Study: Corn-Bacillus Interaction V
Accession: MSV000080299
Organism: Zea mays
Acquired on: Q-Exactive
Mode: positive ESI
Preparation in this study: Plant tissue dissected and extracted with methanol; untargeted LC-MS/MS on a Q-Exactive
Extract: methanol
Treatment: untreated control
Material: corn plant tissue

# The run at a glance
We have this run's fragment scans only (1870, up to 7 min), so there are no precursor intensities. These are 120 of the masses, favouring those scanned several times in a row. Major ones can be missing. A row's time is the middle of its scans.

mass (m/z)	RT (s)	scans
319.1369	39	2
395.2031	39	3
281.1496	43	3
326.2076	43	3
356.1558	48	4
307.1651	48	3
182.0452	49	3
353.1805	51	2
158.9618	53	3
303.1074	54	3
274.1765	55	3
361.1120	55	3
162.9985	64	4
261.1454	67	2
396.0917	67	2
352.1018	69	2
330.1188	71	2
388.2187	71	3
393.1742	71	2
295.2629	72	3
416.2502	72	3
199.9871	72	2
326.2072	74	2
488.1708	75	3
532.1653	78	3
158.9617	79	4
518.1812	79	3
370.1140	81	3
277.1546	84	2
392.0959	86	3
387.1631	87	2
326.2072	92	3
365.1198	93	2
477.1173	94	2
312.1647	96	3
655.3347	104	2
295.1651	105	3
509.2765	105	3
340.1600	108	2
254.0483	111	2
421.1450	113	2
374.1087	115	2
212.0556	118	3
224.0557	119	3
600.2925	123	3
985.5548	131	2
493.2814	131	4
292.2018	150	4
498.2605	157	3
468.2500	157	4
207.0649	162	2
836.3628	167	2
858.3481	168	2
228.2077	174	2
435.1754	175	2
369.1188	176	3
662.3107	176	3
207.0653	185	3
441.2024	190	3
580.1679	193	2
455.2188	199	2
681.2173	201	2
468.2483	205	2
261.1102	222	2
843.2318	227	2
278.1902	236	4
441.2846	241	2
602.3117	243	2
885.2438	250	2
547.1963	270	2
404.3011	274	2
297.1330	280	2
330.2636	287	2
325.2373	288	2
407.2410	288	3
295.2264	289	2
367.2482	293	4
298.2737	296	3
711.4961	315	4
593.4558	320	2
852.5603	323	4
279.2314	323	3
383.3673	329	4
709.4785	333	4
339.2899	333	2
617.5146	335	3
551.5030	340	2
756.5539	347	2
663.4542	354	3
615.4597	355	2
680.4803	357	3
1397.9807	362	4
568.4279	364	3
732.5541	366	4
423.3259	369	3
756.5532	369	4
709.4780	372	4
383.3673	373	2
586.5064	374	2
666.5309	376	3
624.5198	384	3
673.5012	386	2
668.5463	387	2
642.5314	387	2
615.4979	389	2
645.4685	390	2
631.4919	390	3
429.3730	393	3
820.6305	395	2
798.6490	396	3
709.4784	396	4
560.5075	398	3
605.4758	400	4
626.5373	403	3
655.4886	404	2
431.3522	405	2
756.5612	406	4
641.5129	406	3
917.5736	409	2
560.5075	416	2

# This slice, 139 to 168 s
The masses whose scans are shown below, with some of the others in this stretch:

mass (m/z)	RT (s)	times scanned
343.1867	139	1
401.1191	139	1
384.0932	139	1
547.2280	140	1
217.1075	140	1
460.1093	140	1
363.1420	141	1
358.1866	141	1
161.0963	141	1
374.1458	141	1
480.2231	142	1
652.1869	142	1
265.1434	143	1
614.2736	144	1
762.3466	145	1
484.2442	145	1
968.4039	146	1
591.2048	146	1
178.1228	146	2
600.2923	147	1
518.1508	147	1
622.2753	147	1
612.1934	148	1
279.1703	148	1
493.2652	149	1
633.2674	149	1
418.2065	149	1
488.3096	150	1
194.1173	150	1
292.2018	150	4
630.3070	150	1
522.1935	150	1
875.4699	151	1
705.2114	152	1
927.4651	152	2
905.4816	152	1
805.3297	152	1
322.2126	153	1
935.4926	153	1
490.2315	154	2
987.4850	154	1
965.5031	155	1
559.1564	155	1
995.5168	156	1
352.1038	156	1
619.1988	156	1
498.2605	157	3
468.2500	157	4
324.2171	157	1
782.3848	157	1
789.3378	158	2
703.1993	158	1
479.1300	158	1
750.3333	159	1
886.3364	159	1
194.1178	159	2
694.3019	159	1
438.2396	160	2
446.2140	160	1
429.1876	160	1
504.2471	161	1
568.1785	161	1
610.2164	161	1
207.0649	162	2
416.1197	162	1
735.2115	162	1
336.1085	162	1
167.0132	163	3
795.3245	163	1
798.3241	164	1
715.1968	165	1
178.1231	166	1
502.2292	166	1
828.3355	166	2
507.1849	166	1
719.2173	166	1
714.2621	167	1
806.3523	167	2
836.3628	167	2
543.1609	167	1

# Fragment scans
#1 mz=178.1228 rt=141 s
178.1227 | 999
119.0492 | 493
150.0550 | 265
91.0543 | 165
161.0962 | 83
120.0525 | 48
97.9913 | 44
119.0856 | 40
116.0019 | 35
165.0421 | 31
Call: Composition C11H16NO+; not identified further. (p = 0.96).
Peak formulas, by exact mass:
- m/z 178.1227 precursor
- m/z 161.0962 C11H13O+ loss of NH3
- m/z 119.0856 C9H11+ loss of C2H5NO
- m/z 119.0492 C8H7O+ loss of C3H9N
- m/z 91.0543 C7H7+ loss of C4H9NO

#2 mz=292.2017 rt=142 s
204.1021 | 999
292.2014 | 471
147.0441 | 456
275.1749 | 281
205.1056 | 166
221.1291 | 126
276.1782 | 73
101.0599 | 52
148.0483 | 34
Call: Composition C16H26N3O2+; not identified further. (p = 1.00).
Peak formulas, by exact mass:
- m/z 292.2014 precursor
- m/z 275.1749 C16H23N2O2+ loss of NH3
- m/z 221.1291 C12H17N2O2+ loss of C4H9N
- m/z 204.1021 C12H14NO2+ loss of C4H12N2
- m/z 147.0441 C9H7O2+ loss of C7H19N3
- m/z 101.0599 C5H9O2+ loss of C11H17N3

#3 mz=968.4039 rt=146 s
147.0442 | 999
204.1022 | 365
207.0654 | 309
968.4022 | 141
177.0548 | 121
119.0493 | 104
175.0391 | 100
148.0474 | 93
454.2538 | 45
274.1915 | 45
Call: Tentative composition C48H62N3O18+. (p = 0.56).
Peak formulas, by exact mass:
- m/z 968.4022 precursor
- m/z 274.1915 C16H24N3O+
- m/z 207.0654 C11H11O4+
- m/z 204.1022 C12H14NO2+
- m/z 177.0548 C10H9O3+
- m/z 175.0391 C10H7O3+
- m/z 147.0442 C9H7O2+
- m/z 119.0493 C8H7O+

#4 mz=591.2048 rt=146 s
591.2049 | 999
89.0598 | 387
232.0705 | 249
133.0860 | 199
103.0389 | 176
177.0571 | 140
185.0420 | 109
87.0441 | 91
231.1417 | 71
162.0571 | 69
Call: C27H36NaO13+; most likely C27H36O13 as [M+Na]+. No structure assigned. (p = 0.98).
Structure candidates for C27H36O13 [M+Na]+, most likely first:
- COc1cc(C(O)C(COC2OC(CO)C(O)C(O)C2O)Oc2c(OC)cc(CC=CO)cc2OC)ccc1O, p=0.05
- Guaiacylglycerol beta-sinapyl ether 7-O-glucoside, COc1cc(C(OC2OC(CO)C(O)C(O)C2O)C(CO)Oc2c(OC)cc(C=CCO)cc2OC)ccc1O, p=0.05
- none of these, p=0.90
Peak formulas, by exact mass:
- m/z 591.2049 precursor
- m/z 232.0705 C11H13NaO4+•
- m/z 185.0420 C6H10NaO5+
- m/z 133.0860 C6H13O3+
- m/z 103.0389 C4H7O3+
- m/z 89.0598 C4H9O2+
- m/z 87.0441 C4H7O2+

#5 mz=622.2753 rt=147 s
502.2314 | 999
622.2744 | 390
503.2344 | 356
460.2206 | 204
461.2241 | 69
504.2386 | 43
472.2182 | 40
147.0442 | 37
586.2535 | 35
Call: C31H41N3NaO9+; most likely C31H41N3O9 as [M+Na]+. No structure assigned. This ion alone may not settle the call. (p = 0.90).
Peak formulas, by exact mass:
- m/z 622.2744 precursor
- m/z 460.2206 C25H31N3NaO4+ loss of C6H10O5

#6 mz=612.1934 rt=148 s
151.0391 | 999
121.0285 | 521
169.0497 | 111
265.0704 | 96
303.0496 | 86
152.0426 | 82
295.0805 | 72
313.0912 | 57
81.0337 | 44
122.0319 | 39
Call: [M+NH4]+ of C27H30O15; probably COc1cc2ccc1OC1OC(COC(=O)c3ccc(cc3)OC3OC(COC2=O)C(O)C(O)C3O)C(O)C(O)C1O or a near isomer. (p = 0.72). Class: Tannins.
Peak formulas, by exact mass:
- m/z 313.0912 C14H17O8+
- m/z 303.0496 C15H11O7+
- m/z 295.0805 C14H15O7+
- m/z 265.0704 C13H13O6+
- m/z 169.0497 C8H9O4+
- m/z 151.0391 C8H7O3+
- m/z 121.0285 C7H5O2+
- m/z 81.0337 C5H5O+

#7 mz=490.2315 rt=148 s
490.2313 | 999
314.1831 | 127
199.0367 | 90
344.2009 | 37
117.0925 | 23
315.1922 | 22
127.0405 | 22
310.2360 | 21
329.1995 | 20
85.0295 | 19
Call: C26H33N3NaO5+; most likely C26H33N3O5 as [M+Na]+. No structure assigned. (p = 0.88).
Structure candidates for C26H33N3O5 [M+Na]+, most likely first:
- COc1cc(C=CC(=O)N(CCCCN)CCCNC(=O)C=Cc2ccc(O)cc2)ccc1O, p=0.08
- COc1cc(C=CC(=O)N(CCCN)CCCCNC(=O)C=Cc2ccc(O)cc2)ccc1O, p=0.06
- COc1cc(C=CC(=O)N(CCCCNCCCN)C(=O)C=Cc2ccc(O)cc2)ccc1O (in silico), p=0.05
- COc1cc(C=CC(=O)NCCCCN(CCCN)C(=O)C=Cc2ccc(O)cc2)ccc1O, p=0.04
- COc1cc(C=CC(=O)NCCCN(CCCCN)C(=O)C=Cc2ccc(O)cc2)ccc1O, p=0.04
- none of these, p=0.73
Peak formulas, by exact mass:
- m/z 490.2313 precursor
- m/z 314.1831 C16H25N3NaO2+ loss of C10H8O3
- m/z 199.0367 C10H8NaO3+

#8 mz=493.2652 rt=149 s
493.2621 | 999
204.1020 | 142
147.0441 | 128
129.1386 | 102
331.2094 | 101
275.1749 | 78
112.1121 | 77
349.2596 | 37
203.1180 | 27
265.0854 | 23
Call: Tentative composition C21H42NaO11+. This scan alone may not settle the call.

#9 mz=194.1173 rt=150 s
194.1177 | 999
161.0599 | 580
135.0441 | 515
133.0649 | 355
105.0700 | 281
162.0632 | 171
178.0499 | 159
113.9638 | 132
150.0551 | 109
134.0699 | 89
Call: Composition C11H16NO2+; not identified further.

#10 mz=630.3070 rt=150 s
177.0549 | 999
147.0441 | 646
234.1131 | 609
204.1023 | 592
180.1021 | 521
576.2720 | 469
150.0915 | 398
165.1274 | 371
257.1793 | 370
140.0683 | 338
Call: C32H44N3O10+; most likely C32H43N3O10 as [M+H]+. No structure assigned. (p = 0.82).
Peak formulas, by exact mass:
- m/z 576.2720 C32H38N3O7+ loss of 3 H2O
- m/z 257.1793 C17H23NO+•
- m/z 234.1131 C13H16NO3+
- m/z 204.1023 C12H14NO2+
- m/z 180.1021 C10H14NO2+
- m/z 177.0549 C10H9O3+
- m/z 165.1274 C11H17O+
- m/z 150.0915 C9H12NO+
- m/z 147.0441 C9H7O2+

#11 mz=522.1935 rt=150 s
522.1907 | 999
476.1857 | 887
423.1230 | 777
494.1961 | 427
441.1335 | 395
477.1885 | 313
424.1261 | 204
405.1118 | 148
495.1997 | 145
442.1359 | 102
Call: Ranked ion formulas (unconfirmed): C20H32N3O13+, score 0.19.

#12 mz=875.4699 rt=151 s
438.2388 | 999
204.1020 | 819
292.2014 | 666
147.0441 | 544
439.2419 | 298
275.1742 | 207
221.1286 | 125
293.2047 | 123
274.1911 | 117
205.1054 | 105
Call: Tentative composition C50H63N6O8+. (p = 0.67).
Peak formulas, by exact mass:
- m/z 438.2388 C25H32N3O4+
- m/z 292.2014 C16H26N3O2+
- m/z 274.1911 C16H24N3O+
- m/z 221.1286 C12H17N2O2+
- m/z 204.1020 C12H14NO2+
- m/z 147.0441 C9H7O2+

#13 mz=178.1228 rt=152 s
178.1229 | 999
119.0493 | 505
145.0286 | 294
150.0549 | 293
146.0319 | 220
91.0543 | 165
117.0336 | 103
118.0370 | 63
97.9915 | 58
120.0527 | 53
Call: Composition C11H16NO+; not identified further.

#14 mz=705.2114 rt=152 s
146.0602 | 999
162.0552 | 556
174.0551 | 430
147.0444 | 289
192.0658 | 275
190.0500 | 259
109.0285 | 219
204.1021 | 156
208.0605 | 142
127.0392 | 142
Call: Ranked ion formulas (unconfirmed): C27H37N4O18+, score 0.09.

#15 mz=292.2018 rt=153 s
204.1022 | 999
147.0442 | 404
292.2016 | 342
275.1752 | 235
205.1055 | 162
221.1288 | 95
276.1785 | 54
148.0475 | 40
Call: Composition C16H26N3O2+; not identified further. (p = 1.00).
Peak formulas, by exact mass:
- m/z 292.2016 precursor
- m/z 275.1752 C16H23N2O2+ loss of NH3
- m/z 221.1288 C12H17N2O2+ loss of C4H9N
- m/z 204.1022 C12H14NO2+ loss of C4H12N2
- m/z 147.0442 C9H7O2+ loss of C7H19N3

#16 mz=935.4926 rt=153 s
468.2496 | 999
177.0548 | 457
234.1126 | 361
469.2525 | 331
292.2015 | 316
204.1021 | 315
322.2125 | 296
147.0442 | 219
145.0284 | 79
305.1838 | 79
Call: Elutes with scan 7, and the two masses fit one molecule, C26H33N3O5, as [M+Na]+ there and [2M+H]+ here. Tentatively COc1cc(C=CC(=O)NCCCCN(CCCN)C(=O)C=Cc2ccc(O)cc2)ccc1O or a related isomer (C26H33N3O5, [2M+H]+). This ion alone may not settle the call. (p = 0.51).
Peak formulas, by exact mass:
- m/z 468.2496 C26H34N3O5+
- m/z 322.2125 C17H28N3O3+
- m/z 292.2015 C16H26N3O2+
- m/z 234.1126 C13H16NO3+
- m/z 204.1021 C12H14NO2+
- m/z 177.0548 C10H9O3+
- m/z 147.0442 C9H7O2+
- m/z 145.0284 C9H5O2+

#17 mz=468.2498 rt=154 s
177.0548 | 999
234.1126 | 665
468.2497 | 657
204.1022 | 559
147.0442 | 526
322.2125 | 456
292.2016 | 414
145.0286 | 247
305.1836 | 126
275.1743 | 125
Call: Comes out with scan 16, and the two masses fit one molecule, C26H33N3O5, as [2M+H]+ there and [M+H]+ here. That would make the ion C26H34N3O5+.
Peak formulas, by exact mass:
- m/z 468.2497 precursor
- m/z 322.2125 C17H28N3O3+ loss of C9H6O2
- m/z 292.2016 C16H26N3O2+ loss of C10H8O3
- m/z 275.1743 C16H23N2O2+ loss of C10H11NO3
- m/z 234.1126 C13H16NO3+
- m/z 204.1022 C12H14NO2+
- m/z 177.0548 C10H9O3+
- m/z 147.0442 C9H7O2+
- m/z 145.0286 C9H5O2+

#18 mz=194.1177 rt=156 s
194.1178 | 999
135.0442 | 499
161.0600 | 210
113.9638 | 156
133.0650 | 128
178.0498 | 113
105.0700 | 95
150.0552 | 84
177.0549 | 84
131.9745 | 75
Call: C11H16NO2+; most likely C11H15NO2 as [M+H]+. No structure assigned. (p = 0.91).
Structure candidates for C11H15NO2 [M+H]+, most likely first:
- 3,4-Methylenedioxy-N-methylamphetamine (MDMA), CNC(C)Cc1ccc2c(c1)OCO2, p=0.26
- 1,3-Benzodioxolylbutanamine, CCC(N)Cc1ccc2c(c1)OCO2, p=0.06
- none of these, p=0.68
Peak formulas, by exact mass:
- m/z 194.1178 precursor
- m/z 150.0552 C8H8NO2+ loss of C3H8
- m/z 135.0442 C8H7O2+ loss of C3H9N
- m/z 133.0650 C9H9O+ loss of C2H7NO
- m/z 105.0700 C8H9+ loss of C3H7NO2

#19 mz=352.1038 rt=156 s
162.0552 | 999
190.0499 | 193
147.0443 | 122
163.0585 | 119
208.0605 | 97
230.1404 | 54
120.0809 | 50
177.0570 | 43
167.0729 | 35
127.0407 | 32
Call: Tentative composition C16H18NO8+. This scan alone may not settle the call. (p = 0.87).
Peak formulas, by exact mass:
- m/z 208.0605 C10H10NO4+ loss of C6H8O4
- m/z 190.0499 C10H8NO3+ loss of C6H10O5
- m/z 162.0552 C9H8NO2+ loss of C7H10O6
- m/z 147.0443 C9H7O2+
- m/z 120.0809 C8H10N+

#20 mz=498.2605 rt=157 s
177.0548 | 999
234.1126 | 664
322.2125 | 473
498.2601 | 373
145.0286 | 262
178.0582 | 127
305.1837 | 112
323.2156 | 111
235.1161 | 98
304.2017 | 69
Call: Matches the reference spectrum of Di-feruloyl-spermidine. Formula C27H35N3O6, ion [M+H]+, structure COc1cc(C=CC(=O)NCCCCNCCCNC(=O)C=Cc2ccc(O)c(OC)c2)ccc1O. Compound class: Benzenoids / Phenols.
Peak formulas, by exact mass:
- m/z 498.2601 precursor
- m/z 322.2125 C17H28N3O3+ loss of C10H8O3
- m/z 234.1126 C13H16NO3+ (*CCCNC(=O)C=Cc1ccc(O)c(OC)c1)
- m/z 177.0548 C10H9O3+ feruloyl acylium
- m/z 145.0286 C9H5O2+

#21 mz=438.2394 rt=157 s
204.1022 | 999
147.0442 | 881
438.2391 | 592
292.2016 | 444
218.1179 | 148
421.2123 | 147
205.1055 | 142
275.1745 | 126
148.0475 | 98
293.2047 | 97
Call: Composition C25H32N3O4+; not identified further. (p = 1.00).
Peak formulas, by exact mass:
- m/z 438.2391 precursor
- m/z 421.2123 C25H29N2O4+ loss of NH3
- m/z 292.2016 C16H26N3O2+ loss of C9H6O2
- m/z 275.1745 C16H23N2O2+ loss of C9H9NO2
- m/z 218.1179 C13H16NO2+
- m/z 204.1022 C12H14NO2+
- m/z 147.0442 C9H7O2+

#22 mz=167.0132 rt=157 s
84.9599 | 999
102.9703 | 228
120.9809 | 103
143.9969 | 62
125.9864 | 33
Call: Likely inorganic or metal-containing ion. (p = 0.80)

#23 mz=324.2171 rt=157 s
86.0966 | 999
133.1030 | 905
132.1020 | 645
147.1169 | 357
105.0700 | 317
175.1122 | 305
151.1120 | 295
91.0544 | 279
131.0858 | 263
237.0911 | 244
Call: [M+H]+ of C18H29NO4; probably JA-L-Ile, CCC=CCC1C(=O)CCC1CC(=O)NC(C(=O)O)C(C)CC or a near isomer. (p = 0.88). Class: Carboxylic acids and derivatives.
Peak formulas, by exact mass:
- m/z 175.1122 C12H15O+ loss of C6H15NO3
- m/z 151.1120 C10H15O+ loss of C8H15NO3
- m/z 147.1169 C11H15+ loss of C7H15NO4
- m/z 132.1020 C6H14NO2+ loss of C12H16O2
- m/z 131.0858 C10H11+ loss of C8H19NO4
- m/z 105.0700 C8H9+
- m/z 91.0544 C7H7+
- m/z 86.0966 C5H12N+

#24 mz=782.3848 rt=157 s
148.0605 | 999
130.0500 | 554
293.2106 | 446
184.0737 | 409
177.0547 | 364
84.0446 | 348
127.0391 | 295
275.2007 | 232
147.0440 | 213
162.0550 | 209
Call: By mass alone: 130.0500 C5H8NO3+, 84.0446 C4H6NO+.

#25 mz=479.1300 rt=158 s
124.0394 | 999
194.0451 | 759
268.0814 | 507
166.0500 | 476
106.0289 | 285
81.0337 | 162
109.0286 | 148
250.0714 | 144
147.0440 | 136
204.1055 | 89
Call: Not annotated.

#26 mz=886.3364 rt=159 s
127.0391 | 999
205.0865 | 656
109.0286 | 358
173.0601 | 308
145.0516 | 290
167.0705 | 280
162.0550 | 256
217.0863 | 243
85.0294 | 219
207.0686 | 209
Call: By mass alone: 85.0294 C4H5O2+.

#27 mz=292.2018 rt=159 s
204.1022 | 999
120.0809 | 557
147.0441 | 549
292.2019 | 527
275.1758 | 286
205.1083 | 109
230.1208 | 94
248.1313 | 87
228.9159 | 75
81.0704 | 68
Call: C16H26N3O2+; most likely C16H25N3O2 as [M+H]+. No structure assigned. (p = 0.91).
Structure candidates for C16H25N3O2 [M+H]+, most likely first:
- NCCCCNCCCNC(=O)C=Cc1ccc(O)cc1 (in silico), p=0.19
- p-Coumaroyl spermidine, NCCCNCCCCNC(=O)C=Cc1ccc(O)cc1, p=0.11
- none of these, p=0.70
Peak formulas, by exact mass:
- m/z 292.2019 precursor
- m/z 275.1758 C16H23N2O2+ loss of NH3
- m/z 204.1022 C12H14NO2+ loss of C4H12N2
- m/z 147.0441 C9H7O2+ loss of C7H19N3
- m/z 120.0809 C8H10N+ loss of C8H16N2O2
- m/z 81.0704 C6H9+

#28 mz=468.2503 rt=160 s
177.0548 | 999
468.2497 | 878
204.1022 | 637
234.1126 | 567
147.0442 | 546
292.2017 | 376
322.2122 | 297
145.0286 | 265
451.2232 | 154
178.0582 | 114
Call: Elutes with scan 16, and the two masses fit one molecule, C26H33N3O5, as [2M+H]+ there and [M+H]+ here. The ion is then C26H34N3O5+.
Peak formulas, by exact mass:
- m/z 468.2497 precursor
- m/z 451.2232 C26H31N2O5+ loss of NH3
- m/z 322.2122 C17H28N3O3+ loss of C9H6O2
- m/z 292.2017 C16H26N3O2+ loss of C10H8O3
- m/z 234.1126 C13H16NO3+
- m/z 204.1022 C12H14NO2+
- m/z 177.0548 C10H9O3+
- m/z 147.0442 C9H7O2+
- m/z 145.0286 C9H5O2+

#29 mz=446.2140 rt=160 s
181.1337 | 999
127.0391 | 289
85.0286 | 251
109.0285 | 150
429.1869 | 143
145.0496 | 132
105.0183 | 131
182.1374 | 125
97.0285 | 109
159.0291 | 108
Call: Neutral losses: NH3 to 429.1869. Ranked ion formulas (unconfirmed): C19H32N3O9+, score 0.85. Under C19H32N3O9+: assigned ions: 429.1869 C19H29N2O9+, 181.1337 C10H17N2O+, 159.0291 C6H7O5+, 145.0496 C6H9O4+, 127.0391 C6H7O3+, 109.0285 C6H5O2+, 105.0183 C3H5O4+, 97.0285 C5H5O2+, 85.0286 C4H5O2+.

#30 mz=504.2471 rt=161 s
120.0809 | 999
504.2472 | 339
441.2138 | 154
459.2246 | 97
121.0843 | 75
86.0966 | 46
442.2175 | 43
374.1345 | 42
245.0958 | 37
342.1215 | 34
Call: Tentative composition C27H35N3NaO5+. This ion alone may not settle the call. (p = 0.67).
Peak formulas, by exact mass:
- m/z 504.2472 precursor
- m/z 459.2246 C26H32N2NaO4+ loss of CH3NO
- m/z 441.2138 C26H30N2NaO3+ loss of CH5NO2
- m/z 374.1345 C21H21NNaO4+ loss of C6H14N2O
- m/z 120.0809 C8H10N+
- m/z 86.0966 C5H12N+

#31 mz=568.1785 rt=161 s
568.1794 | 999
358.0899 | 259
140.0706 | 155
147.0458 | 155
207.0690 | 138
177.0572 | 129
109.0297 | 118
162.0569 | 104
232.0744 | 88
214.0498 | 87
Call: Not annotated.

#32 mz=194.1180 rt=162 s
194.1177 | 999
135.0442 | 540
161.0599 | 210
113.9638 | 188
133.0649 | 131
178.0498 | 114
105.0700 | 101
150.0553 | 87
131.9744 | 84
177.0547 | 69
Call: C11H16NO2+; most likely C11H15NO2 as [M+H]+. No structure assigned. (p = 0.90).
Structure candidates for C11H15NO2 [M+H]+, most likely first:
- 3,4-Methylenedioxy-N-methylamphetamine (MDMA), CNC(C)Cc1ccc2c(c1)OCO2, p=0.07
- 1,3-Benzodioxolylbutanamine, CCC(N)Cc1ccc2c(c1)OCO2, p=0.05
- none of these, p=0.88
Peak formulas, by exact mass:
- m/z 194.1177 precursor
- m/z 150.0553 C8H8NO2+ loss of C3H8
- m/z 135.0442 C8H7O2+ loss of C3H9N
- m/z 133.0649 C9H9O+ loss of C2H7NO
- m/z 105.0700 C8H9+ loss of C3H7NO2

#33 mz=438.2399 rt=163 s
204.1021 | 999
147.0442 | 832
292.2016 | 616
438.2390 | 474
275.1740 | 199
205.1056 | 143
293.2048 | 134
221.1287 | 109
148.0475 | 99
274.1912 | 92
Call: [M+H]+ of Dicoumaroyl Spermidine (C25H31N3O4); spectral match. O=C(C=Cc1ccc(O)cc1)NCCCCNCCCNC(=O)C=Cc1ccc(O)cc1 No standard was run, so an isomer is possible. Belongs to Benzenoids / Benzene and substituted derivatives.
Peak formulas, by exact mass:
- m/z 438.2390 precursor
- m/z 292.2016 C16H26N3O2+ loss of C9H6O2
- m/z 275.1740 C16H23N2O2+ loss of C9H9NO2
- m/z 274.1912 C16H24N3O+ loss of C9H8O3
- m/z 221.1287 C12H17N2O2+ (*NCCCNC(=O)C=Cc1ccc(O)cc1)
- m/z 204.1021 C12H14NO2+ (*CCCNC(=O)C=Cc1ccc(O)cc1)
- m/z 147.0442 C9H7O2+ coumaroyl acylium

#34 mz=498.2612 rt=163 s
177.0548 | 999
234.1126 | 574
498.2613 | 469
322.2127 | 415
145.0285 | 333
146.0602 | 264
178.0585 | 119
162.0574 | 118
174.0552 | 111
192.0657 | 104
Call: [M+H]+ of C27H35N3O6. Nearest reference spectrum Di-feruloyl-spermidine, COc1cc(C=CC(=O)NCCCCNCCCNC(=O)C=Cc2ccc(O)c(OC)c2)ccc1O; the fit is partial, so an isomer is as likely. (Phenols).
Peak formulas, by exact mass:
- m/z 498.2613 precursor
- m/z 322.2127 C17H28N3O3+ loss of C10H8O3
- m/z 234.1126 C13H16NO3+
- m/z 177.0548 C10H9O3+
- m/z 145.0285 C9H5O2+

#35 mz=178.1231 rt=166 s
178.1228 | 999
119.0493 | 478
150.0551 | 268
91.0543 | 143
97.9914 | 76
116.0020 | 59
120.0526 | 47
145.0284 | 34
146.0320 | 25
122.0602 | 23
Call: Composition C11H16NO+; not identified further. (p = 0.96).
Peak formulas, by exact mass:
- m/z 178.1228 precursor
- m/z 122.0602 C7H8NO+ loss of C4H8
- m/z 119.0493 C8H7O+ loss of C3H9N
- m/z 91.0543 C7H7+ loss of C4H9NO

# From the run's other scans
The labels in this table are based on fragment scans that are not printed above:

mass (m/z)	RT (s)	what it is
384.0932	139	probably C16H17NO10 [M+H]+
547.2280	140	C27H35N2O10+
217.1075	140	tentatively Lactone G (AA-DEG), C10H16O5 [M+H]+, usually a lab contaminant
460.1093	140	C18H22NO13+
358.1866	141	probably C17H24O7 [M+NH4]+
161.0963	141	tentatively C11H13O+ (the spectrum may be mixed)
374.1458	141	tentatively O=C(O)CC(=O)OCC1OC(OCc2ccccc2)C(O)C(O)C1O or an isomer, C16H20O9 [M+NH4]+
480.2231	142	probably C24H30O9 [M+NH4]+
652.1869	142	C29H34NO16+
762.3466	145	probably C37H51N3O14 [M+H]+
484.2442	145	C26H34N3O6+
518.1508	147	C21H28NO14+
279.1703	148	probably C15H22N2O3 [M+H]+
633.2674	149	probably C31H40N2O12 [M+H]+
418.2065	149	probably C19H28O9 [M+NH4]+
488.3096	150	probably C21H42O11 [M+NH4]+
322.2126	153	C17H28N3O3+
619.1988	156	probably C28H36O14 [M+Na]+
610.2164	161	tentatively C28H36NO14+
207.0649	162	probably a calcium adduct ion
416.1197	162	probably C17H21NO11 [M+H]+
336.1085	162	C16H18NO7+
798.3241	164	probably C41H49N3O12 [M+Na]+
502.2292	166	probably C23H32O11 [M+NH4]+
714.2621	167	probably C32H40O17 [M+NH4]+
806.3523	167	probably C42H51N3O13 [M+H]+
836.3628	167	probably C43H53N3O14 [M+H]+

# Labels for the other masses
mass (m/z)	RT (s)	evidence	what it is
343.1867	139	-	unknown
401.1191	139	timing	probably [M+NH4]+ of the molecule that gives 384.0932 (C16H17NO10)
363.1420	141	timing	probably [M+Na]+ of the molecule that gives 358.1866 (C17H24O7)
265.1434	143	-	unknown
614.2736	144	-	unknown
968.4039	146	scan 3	tentatively C48H62N3O18+
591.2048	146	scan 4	probably C27H36O13 [M+Na]+
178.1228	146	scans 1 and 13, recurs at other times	C11H16NO+ (perhaps background, or a peak's tail)
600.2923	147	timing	probably [M+H]+ of the molecule that gives 622.2753 (C31H41N3O9)
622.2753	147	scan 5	probably C31H41N3O9 [M+Na]+
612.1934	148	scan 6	likely COc1cc2ccc1OC1OC(COC(=O)c3ccc(cc3)OC3OC(COC2=O)C(O)C(O)C3O)C(O)C(O)C1O or an isomer, C27H30O15 [M+NH4]+
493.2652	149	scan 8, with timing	probably [M+Na]+ of the molecule that gives 488.3096 (C21H42O11)
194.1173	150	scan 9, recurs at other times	probably C11H16NO2+ (perhaps background, or a peak's tail)
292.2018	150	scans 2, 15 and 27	probably C16H25N3O2 [M+H]+
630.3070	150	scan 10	probably C32H43N3O10 [M+H]+
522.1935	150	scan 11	unknown
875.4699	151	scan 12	tentatively C50H63N6O8+
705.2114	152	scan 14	unknown
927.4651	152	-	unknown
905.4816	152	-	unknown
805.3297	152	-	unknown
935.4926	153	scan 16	tentatively COc1cc(C=CC(=O)NCCCCN(CCCN)C(=O)C=Cc2ccc(O)cc2)ccc1O or an isomer, C26H33N3O5 [2M+H]+
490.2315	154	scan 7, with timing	probably [M+Na]+ of the molecule that gives 935.4926 (C26H33N3O5)
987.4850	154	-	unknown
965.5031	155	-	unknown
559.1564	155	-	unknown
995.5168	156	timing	probably [2M+H]+ of the molecule that gives 498.2605 (putatively Di-feruloyl-spermidine)
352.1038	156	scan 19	tentatively C16H18NO8+
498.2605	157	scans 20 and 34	putatively Di-feruloyl-spermidine, C27H35N3O6 [M+H]+
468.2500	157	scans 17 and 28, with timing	probably [M+H]+ of the molecule that gives 935.4926 (C26H33N3O5)
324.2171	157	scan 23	likely JA-L-Ile or an isomer, C18H29NO4 [M+H]+
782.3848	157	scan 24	unknown
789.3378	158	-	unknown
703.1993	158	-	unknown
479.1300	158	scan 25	unknown
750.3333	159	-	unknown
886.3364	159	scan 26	unknown
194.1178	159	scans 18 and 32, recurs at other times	probably C11H15NO2 [M+H]+ (perhaps background, or a peak's tail)
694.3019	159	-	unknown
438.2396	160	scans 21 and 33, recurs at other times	putatively Dicoumaroyl Spermidine, C25H31N3O4 [M+H]+ (perhaps background, or a peak's tail)
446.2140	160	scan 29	unknown
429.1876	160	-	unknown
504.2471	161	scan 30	tentatively C27H35N3NaO5+
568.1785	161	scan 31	unknown
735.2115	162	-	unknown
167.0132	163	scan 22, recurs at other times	probably an inorganic or metal-containing ion (perhaps background, or a peak's tail)
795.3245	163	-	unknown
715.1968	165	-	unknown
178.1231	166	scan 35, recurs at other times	C11H16NO+ (perhaps background, or a peak's tail)
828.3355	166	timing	probably [M+Na]+ of the molecule that gives 806.3523 (C42H51N3O13)
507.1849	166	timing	probably [M+Na]+ of the molecule that gives 502.2292 (C23H32O11)
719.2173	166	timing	probably [M+Na]+ of the molecule that gives 714.2621 (C32H40O17)
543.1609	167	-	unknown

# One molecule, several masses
- At 139 s, 2 masses probably come from one molecule, C16H17NO10: 384.0932 [M+H]+ and 401.1191 [M+NH4]+.
- At 141 s, 2 masses probably come from one molecule, C17H24O7: 358.1866 [M+NH4]+ and 363.1420 [M+Na]+.
- At 147 s, 2 masses probably come from one molecule, C31H41N3O9: 622.2753 [M+Na]+ and 600.2923 [M+H]+.
- At 150 s, 2 masses probably come from one molecule, C21H42O11: 488.3096 [M+NH4]+ and 493.2652 [M+Na]+.
- At 153 s, 3 masses probably come from one molecule, tentatively COc1cc(C=CC(=O)NCCCCN(CCCN)C(=O)C=Cc2ccc(O)cc2)ccc1O or an isomer (C26H33N3O5): 935.4926 [2M+H]+, 468.2500 [M+H]+ and 490.2315 [M+Na]+.
- At 157 s, 2 masses probably come from one molecule, putatively Di-feruloyl-spermidine (C27H35N3O6): 498.2605 [M+H]+ and 995.5168 [2M+H]+.
- At 166 s, 2 masses probably come from one molecule, C23H32O11: 502.2292 [M+NH4]+ and 507.1849 [M+Na]+.
- At 167 s, 2 masses probably come from one molecule, C32H40O17: 714.2621 [M+NH4]+ and 719.2173 [M+Na]+.
- At 167 s, 2 masses probably come from one molecule, C42H51N3O13: 806.3523 [M+H]+ and 828.3355 [M+Na]+.